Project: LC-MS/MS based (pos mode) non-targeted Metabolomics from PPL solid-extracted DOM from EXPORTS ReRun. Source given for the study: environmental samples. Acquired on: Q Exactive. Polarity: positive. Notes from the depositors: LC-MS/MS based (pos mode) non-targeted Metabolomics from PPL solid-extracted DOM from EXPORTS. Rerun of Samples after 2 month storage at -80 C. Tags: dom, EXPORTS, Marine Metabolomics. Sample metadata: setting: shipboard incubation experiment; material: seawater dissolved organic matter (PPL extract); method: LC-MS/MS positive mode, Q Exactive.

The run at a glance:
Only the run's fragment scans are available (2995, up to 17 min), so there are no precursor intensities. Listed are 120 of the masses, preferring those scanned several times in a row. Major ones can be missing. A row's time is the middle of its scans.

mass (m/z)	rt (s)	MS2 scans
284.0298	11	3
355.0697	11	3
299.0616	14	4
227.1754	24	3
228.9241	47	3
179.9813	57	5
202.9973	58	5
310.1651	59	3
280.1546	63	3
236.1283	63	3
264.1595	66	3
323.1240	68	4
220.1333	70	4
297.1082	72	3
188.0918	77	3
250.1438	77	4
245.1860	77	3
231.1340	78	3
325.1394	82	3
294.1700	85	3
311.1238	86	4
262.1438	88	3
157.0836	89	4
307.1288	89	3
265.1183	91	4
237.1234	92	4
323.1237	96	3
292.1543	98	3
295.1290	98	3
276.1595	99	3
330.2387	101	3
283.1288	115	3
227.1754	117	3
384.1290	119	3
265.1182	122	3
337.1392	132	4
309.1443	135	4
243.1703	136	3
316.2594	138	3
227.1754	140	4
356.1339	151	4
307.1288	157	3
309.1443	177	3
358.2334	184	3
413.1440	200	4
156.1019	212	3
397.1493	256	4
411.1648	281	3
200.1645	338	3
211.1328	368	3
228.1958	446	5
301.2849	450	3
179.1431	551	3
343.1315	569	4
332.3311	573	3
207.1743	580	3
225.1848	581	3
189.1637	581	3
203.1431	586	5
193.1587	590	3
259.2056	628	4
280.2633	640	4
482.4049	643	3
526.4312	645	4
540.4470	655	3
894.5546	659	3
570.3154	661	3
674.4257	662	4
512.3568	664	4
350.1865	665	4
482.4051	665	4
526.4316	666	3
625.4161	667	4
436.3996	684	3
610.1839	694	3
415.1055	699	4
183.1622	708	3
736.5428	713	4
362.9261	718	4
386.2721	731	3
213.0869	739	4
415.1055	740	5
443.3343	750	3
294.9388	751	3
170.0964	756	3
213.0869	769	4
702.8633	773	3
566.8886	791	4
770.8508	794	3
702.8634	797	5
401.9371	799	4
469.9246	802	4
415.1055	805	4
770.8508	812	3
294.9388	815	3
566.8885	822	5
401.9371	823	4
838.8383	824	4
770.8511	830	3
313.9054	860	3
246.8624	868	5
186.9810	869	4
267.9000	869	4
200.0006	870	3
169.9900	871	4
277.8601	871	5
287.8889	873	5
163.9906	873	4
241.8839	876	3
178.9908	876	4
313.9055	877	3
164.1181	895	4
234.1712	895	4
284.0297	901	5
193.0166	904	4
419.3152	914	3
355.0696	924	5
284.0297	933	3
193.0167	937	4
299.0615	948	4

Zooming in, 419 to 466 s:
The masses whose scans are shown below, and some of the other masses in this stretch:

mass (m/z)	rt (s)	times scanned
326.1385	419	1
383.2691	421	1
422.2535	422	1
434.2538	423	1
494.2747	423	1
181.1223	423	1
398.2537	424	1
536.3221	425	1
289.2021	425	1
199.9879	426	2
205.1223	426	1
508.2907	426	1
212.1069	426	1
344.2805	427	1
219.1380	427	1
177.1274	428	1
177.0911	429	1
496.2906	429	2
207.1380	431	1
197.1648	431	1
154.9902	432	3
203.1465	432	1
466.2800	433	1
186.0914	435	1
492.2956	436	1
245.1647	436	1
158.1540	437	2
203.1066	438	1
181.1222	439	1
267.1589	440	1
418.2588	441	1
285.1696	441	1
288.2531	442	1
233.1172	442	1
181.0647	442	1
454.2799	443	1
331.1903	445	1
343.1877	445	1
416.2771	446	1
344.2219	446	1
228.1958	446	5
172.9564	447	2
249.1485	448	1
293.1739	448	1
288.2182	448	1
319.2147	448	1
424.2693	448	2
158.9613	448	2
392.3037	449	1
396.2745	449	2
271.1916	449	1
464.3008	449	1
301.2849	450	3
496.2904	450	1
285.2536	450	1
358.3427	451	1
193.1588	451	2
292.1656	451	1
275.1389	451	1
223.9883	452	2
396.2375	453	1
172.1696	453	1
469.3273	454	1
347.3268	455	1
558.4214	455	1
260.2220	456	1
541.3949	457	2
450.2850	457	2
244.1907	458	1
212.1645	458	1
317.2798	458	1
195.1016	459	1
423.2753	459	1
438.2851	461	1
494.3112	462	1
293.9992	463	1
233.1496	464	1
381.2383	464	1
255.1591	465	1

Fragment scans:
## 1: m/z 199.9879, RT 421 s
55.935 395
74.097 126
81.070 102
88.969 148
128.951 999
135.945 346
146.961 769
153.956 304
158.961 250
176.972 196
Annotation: Likely inorganic or metal-containing ion.

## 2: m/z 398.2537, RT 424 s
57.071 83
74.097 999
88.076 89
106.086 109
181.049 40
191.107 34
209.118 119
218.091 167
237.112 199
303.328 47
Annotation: C21H36NO6+; most likely C21H35NO6 as [M+H]+. No structure assigned.
Peak formulas, by exact mass: 57.071 C4H9+; 74.097 C4H12N+; 88.076 C4H10NO+; 106.086 C4H12NO2+; 181.049 C9H9O4+; 209.118 C12H17O3+; 237.112 C13H17O4+

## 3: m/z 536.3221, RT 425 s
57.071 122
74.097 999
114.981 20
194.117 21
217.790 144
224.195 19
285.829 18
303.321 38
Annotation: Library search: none. Formula candidates: C29H46NO8+ 0.19. By mass alone: 74.097 C4H12N+.

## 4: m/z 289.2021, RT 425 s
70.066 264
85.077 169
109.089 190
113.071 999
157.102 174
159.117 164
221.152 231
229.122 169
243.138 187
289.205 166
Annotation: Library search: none. Formula candidates: C16H25N4O+ 0.40. By mass alone: 113.071 C5H9N2O+, 85.077 C4H9N2+.

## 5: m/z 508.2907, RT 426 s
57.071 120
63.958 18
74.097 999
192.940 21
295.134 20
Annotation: Tentative composition C27H42NO8+.
Peak formulas, by exact mass: 57.071 C4H9+; 74.097 C4H12N+

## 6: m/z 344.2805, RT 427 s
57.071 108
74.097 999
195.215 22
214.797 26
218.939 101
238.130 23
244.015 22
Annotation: Tentative composition C19H38NO4+.
Peak formulas, by exact mass: 57.071 C4H9+; 74.097 C4H12N+

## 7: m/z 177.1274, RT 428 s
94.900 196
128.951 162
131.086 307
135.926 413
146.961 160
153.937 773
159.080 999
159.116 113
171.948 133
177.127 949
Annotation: C12H17O+; most likely C12H16O as [M+H]+. No structure assigned. Some main peaks are unassigned, so the spectrum may be mixed.

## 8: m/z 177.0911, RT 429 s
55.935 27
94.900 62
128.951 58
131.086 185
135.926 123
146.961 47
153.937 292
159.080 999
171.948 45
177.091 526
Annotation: C11H13O2+; most likely C11H12O2 as [M+H]+. No structure assigned.
Peak formulas, by exact mass: 131.086 C10H11+ loss of CH2O2; 159.080 C11H11O+ loss of H2O; 177.091 C11H13O2+ (precursor)

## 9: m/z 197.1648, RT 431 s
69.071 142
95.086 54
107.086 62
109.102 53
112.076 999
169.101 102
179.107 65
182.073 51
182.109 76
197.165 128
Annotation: Tentatively di(piperidin-1-yl)methanone, O=C(N1CCCCC1)N1CCCCC1 (C11H20N2O, [M+H]+).
Possible structures for C11H20N2O [M+H]+ (probability): di(piperidin-1-yl)methanone, O=C(N1CCCCC1)N1CCCCC1 0.69; other 0.31
Peak formulas, by exact mass: 69.071 C5H9+; 95.086 C7H11+; 107.086 C8H11+ loss of C3H10N2O; 109.102 C8H13+ loss of C3H8N2O; 112.076 C6H10NO+ loss of C5H11N; 197.165 C11H21N2O+ (precursor)

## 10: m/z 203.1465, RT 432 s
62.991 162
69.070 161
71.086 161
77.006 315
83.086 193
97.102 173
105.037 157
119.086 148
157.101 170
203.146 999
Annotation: Tentative composition C11H23OS+.
Possible structures for C11H22OS [M+H]+ (probability): CCCCCCCCCCC=S=O (in silico) 0.17; other 0.83
Peak formulas, by exact mass: 62.991 CH3OS+; 69.070 C5H9+; 71.086 C5H11+; 77.006 C2H5OS+; 83.086 C6H11+; 97.102 C7H13+; 105.037 C4H9OS+ loss of C7H14; 203.146 C11H23OS+ (precursor)

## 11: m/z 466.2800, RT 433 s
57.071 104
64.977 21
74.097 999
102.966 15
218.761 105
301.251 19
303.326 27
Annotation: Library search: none. Formula candidates: C25H40NO7+ 0.26. By mass alone: 74.097 C4H12N+.

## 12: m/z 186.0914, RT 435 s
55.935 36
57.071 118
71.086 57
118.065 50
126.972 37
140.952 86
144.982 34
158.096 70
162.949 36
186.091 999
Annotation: Tentative composition C12H12NO+.

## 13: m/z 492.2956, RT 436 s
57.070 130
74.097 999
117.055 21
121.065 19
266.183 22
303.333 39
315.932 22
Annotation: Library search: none. Formula candidates: C27H42NO7+ 0.53. If C27H42NO7+: assigned ions: 74.097 C4H12N+, 57.070 C4H9+.

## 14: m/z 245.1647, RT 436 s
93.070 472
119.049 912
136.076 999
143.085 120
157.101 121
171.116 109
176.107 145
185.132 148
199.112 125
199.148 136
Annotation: Ion formula C15H21N2O+; adduct and structure open.
Peak formulas, by exact mass: 93.070 C7H9+; 119.049 C8H7O+; 136.076 C8H10NO+; 143.085 C11H11+; 157.101 C12H13+ loss of C3H8N2O; 176.107 C11H14NO+ loss of C4H7N; 185.132 C14H17+ loss of CH4N2O; 199.112 C14H15O+ loss of CH6N2

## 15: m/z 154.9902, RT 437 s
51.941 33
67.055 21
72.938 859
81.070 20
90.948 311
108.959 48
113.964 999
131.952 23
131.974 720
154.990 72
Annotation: Likely inorganic or metal-containing ion.

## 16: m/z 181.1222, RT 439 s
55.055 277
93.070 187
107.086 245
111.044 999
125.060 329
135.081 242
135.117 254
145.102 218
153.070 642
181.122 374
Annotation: C11H17O2+; most likely C11H16O2 as [M+H]+. No structure assigned.
Peak formulas, by exact mass: 55.055 C4H7+; 93.070 C7H9+ loss of C4H8O2; 107.086 C8H11+ loss of C3H6O2; 111.044 C6H7O2+ loss of C5H10; 125.060 C7H9O2+ loss of C4H8; 135.081 C9H11O+ loss of C2H6O; 135.117 C10H15+ loss of CH2O2; 145.102 C11H13+ loss of 2 H2O; 181.122 C11H17O2+ (precursor)

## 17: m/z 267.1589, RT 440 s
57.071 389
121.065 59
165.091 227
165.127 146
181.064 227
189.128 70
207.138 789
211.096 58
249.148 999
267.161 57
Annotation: C15H23O4+; most likely C15H22O4 as [M+H]+. No structure assigned.
Peak formulas, by exact mass: 57.071 C4H9+; 121.065 C8H9O+; 165.091 C10H13O2+; 165.127 C11H17O+; 189.128 C13H17O+ loss of C2H6O3; 207.138 C13H19O2+ loss of C2H4O2; 211.096 C11H15O4+ loss of C4H8; 249.148 C15H21O3+ loss of H2O; 267.161 C15H23O4+ (precursor)

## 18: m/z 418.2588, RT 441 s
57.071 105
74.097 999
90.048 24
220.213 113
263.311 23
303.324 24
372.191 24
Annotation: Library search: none. Formula candidates: C24H36NO5+ 0.44. By mass alone: 74.097 C4H12N+.

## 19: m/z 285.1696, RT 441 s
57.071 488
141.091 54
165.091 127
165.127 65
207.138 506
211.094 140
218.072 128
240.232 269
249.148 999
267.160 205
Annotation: C15H25O5+; most likely C15H24O5 as [M+H]+. No structure assigned.
Peak formulas, by exact mass: 57.071 C4H9+; 141.091 C8H13O2+; 165.091 C10H13O2+; 165.127 C11H17O+; 207.138 C13H19O2+ loss of C2H6O3; 249.148 C15H21O3+ loss of 2 H2O; 267.160 C15H23O4+ loss of H2O

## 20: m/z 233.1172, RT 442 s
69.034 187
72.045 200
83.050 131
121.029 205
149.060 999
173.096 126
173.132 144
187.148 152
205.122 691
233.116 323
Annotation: Ion formula C14H17O3+; adduct and structure open.
Peak formulas, by exact mass: 69.034 C4H5O+; 83.050 C5H7O+; 121.029 C7H5O2+; 149.060 C9H9O2+ loss of C5H8O; 173.096 C12H13O+ loss of C2H4O2; 205.122 C13H17O2+ loss of CO; 233.116 C14H17O3+ (precursor)

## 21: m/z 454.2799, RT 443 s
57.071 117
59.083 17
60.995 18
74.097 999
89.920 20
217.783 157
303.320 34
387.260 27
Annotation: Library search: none. Formula candidates: C24H40NO7+ 0.28. By mass alone: 74.097 C4H12N+.

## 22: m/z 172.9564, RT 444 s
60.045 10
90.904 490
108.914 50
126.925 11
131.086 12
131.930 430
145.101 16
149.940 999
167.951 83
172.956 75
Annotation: Likely inorganic or metal-containing ion.

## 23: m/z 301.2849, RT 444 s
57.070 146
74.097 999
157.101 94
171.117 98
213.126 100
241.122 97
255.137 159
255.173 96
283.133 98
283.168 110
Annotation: Tentative composition C17H37N2O2+. A better scan would help confirm this.
Peak formulas, by exact mass: 57.070 C4H9+; 74.097 C4H12N+

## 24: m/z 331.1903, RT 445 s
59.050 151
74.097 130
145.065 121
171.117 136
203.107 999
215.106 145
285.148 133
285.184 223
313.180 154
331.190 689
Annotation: Tentatively 15-Hydroxy-7-oxodehydroabietic acid, CC(C)(O)c1ccc2c(c1)C(=O)CC1C(C)(C(=O)O)CCCC21C (C20H26O4, [M+H]+).
Possible structures for C20H26O4 [M+H]+ (probability): 15-Hydroxy-7-oxodehydroabietic acid, CC(C)(O)c1ccc2c(c1)C(=O)CC1C(C)(C(=O)O)CCCC21C 0.50; CCc1c(C(=O)O)ccc2c1CCC1C(C)(C(=O)O)CCCC21C 0.03; other 0.47
Peak formulas, by exact mass: 59.050 C3H7O+; 145.065 C10H9O+; 171.117 C13H15+; 203.107 C13H15O2+; 313.180 C20H25O3+ loss of H2O; 331.190 C20H27O4+ (precursor)

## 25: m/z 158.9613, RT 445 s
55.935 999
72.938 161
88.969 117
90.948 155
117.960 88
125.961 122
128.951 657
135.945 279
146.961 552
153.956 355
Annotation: Likely salt cluster ion.

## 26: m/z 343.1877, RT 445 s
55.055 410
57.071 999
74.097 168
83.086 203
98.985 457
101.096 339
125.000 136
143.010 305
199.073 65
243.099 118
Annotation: C14H32O7P+; most likely C14H31O7P as [M+H]+. No structure assigned.
Possible structures for C14H31O7P [M+H]+ (probability): bis(2-butoxyethyl) 2-hydroxyethyl phosphate, CCCCOCCOP(=O)(OCCO)OCCOCCCC 0.24; CCCCOCCOCCOP(=O)(O)OCCOCCCC (in silico) 0.05; other 0.71
Peak formulas, by exact mass: 55.055 C4H7+; 57.071 C4H9+; 83.086 C6H11+; 98.985 H4O4P+; 101.096 C6H13O+; 125.000 C2H6O4P+; 143.010 C2H8O5P+; 199.073 C6H16O5P+

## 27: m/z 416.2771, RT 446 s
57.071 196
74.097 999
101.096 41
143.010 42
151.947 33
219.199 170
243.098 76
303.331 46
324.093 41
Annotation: Ion formula C18H43NO7P+; adduct and structure open.
Peak formulas, by exact mass: 57.071 C4H9+; 101.096 C6H13O+; 143.010 C2H8O5P+; 219.199 C15H25N+•

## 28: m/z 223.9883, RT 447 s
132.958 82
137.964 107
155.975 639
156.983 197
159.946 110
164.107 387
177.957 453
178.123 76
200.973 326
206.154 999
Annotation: Likely inorganic or metal-containing ion.

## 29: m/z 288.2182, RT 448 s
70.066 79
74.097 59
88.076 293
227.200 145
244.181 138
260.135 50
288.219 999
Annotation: Tentative composition C15H30NO4+.
Peak formulas, by exact mass: 70.066 C4H8N+; 74.097 C4H12N+; 88.076 C4H10NO+; 288.219 C15H30NO4+ (precursor)

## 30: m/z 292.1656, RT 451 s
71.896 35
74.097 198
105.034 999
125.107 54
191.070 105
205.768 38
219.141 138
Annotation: Tentative composition C15H22N3O3+.
Peak formulas, by exact mass: 74.097 C4H12N+; 105.034 C7H5O+; 125.107 C7H13N2+; 191.070 C11H11O3+

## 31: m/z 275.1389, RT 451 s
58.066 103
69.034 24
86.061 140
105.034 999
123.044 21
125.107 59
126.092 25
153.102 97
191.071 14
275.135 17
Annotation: Tentative composition C15H19N2O3+.
Peak formulas, by exact mass: 58.066 C3H8N+; 86.061 C4H8NO+; 105.034 C7H5O+; 125.107 C7H13N2+; 153.102 C8H13N2O+

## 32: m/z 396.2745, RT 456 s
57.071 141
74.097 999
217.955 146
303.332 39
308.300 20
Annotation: Ion formula C22H38NO5+; adduct and structure open.
Peak formulas, by exact mass: 57.071 C4H9+; 74.097 C4H12N+

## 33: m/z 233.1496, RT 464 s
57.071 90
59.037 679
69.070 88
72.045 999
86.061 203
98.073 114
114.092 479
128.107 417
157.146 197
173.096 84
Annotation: C10H21N2O4+; most likely C10H20N2O4 as [M+H]+. No structure assigned.
Peak formulas, by exact mass: 57.071 C4H9+; 69.070 C5H9+; 72.045 C3H6NO+; 86.061 C4H8NO+; 114.092 C6H12NO+; 128.107 C7H14NO+

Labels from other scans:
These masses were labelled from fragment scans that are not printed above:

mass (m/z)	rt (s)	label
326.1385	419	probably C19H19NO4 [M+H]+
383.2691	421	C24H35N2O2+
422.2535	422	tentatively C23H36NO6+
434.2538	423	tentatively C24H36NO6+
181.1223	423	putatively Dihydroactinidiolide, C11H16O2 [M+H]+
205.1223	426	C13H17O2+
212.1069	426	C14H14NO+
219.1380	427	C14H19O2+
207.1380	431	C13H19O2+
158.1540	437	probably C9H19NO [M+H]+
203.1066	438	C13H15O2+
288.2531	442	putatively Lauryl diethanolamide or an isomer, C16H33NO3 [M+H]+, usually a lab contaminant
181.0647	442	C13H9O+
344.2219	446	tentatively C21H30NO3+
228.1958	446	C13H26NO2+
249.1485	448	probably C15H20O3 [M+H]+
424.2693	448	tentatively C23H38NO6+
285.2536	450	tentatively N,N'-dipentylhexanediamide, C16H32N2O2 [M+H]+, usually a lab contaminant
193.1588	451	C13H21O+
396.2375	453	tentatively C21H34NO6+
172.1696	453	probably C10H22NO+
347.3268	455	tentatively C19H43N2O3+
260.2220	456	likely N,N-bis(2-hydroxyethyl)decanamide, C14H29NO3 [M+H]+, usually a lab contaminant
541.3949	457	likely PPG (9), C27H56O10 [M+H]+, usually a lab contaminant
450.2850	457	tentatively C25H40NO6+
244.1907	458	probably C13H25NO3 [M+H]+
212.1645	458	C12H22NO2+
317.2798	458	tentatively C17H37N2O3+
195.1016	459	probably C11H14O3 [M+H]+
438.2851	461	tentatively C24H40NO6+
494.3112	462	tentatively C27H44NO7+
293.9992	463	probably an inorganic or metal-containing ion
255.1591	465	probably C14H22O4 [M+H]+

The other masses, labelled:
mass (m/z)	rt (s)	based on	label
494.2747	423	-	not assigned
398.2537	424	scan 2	probably C21H35NO6 [M+H]+
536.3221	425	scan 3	not assigned
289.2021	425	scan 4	not assigned
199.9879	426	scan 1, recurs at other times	probably an inorganic or metal-containing ion (perhaps background, or a peak's tail)
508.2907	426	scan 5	tentatively C27H42NO8+
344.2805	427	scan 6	tentatively C19H38NO4+
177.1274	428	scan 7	probably C12H16O [M+H]+ (the spectrum may be mixed)
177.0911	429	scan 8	probably C11H12O2 [M+H]+
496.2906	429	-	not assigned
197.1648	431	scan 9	tentatively di(piperidin-1-yl)methanone, C11H20N2O [M+H]+, usually a lab contaminant
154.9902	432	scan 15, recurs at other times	probably an inorganic or metal-containing ion (perhaps background, or a peak's tail)
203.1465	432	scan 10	tentatively C11H23OS+
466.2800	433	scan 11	not assigned
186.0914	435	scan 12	tentatively C12H12NO+
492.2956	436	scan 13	not assigned
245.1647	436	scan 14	C15H21N2O+
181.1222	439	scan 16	probably C11H16O2 [M+H]+
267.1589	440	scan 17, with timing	probably [M+H-H2O]+ of the molecule that gives 285.1696 (C15H24O5)
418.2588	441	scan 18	not assigned
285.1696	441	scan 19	probably C15H24O5 [M+H]+
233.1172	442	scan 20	C14H17O3+
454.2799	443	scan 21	not assigned
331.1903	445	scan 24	tentatively 15-Hydroxy-7-oxodehydroabietic acid, C20H26O4 [M+H]+
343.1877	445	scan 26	probably C14H31O7P [M+H]+
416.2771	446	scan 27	C18H43NO7P+
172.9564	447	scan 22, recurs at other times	probably an inorganic or metal-containing ion (perhaps background, or a peak's tail)
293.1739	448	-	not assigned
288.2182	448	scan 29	tentatively C15H30NO4+
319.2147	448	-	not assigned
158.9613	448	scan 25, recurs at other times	probably a salt cluster ion (perhaps background, or a peak's tail)
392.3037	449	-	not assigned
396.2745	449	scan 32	C22H38NO5+
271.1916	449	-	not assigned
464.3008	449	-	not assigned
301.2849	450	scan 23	tentatively C17H37N2O2+
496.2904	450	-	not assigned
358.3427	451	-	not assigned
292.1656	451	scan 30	tentatively C15H22N3O3+
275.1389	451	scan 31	tentatively C15H19N2O3+
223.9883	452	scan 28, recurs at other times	probably an inorganic or metal-containing ion (perhaps background, or a peak's tail)
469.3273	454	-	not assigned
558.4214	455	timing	probably [M+NH4]+ of the molecule that gives 541.3949 (likely PPG (9)), usually a lab contaminant
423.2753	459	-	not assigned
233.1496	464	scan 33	probably C10H20N2O4 [M+H]+
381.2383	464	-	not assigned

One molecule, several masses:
- At 441 s, 2 masses probably come from one molecule, C15H24O5: 285.1696 [M+H]+ and 267.1589 [M+H-H2O]+.
- At 457 s, 2 masses probably come from one molecule, likely PPG (9) (C27H56O10), usually a lab contaminant: 541.3949 [M+H]+ and 558.4214 [M+NH4]+.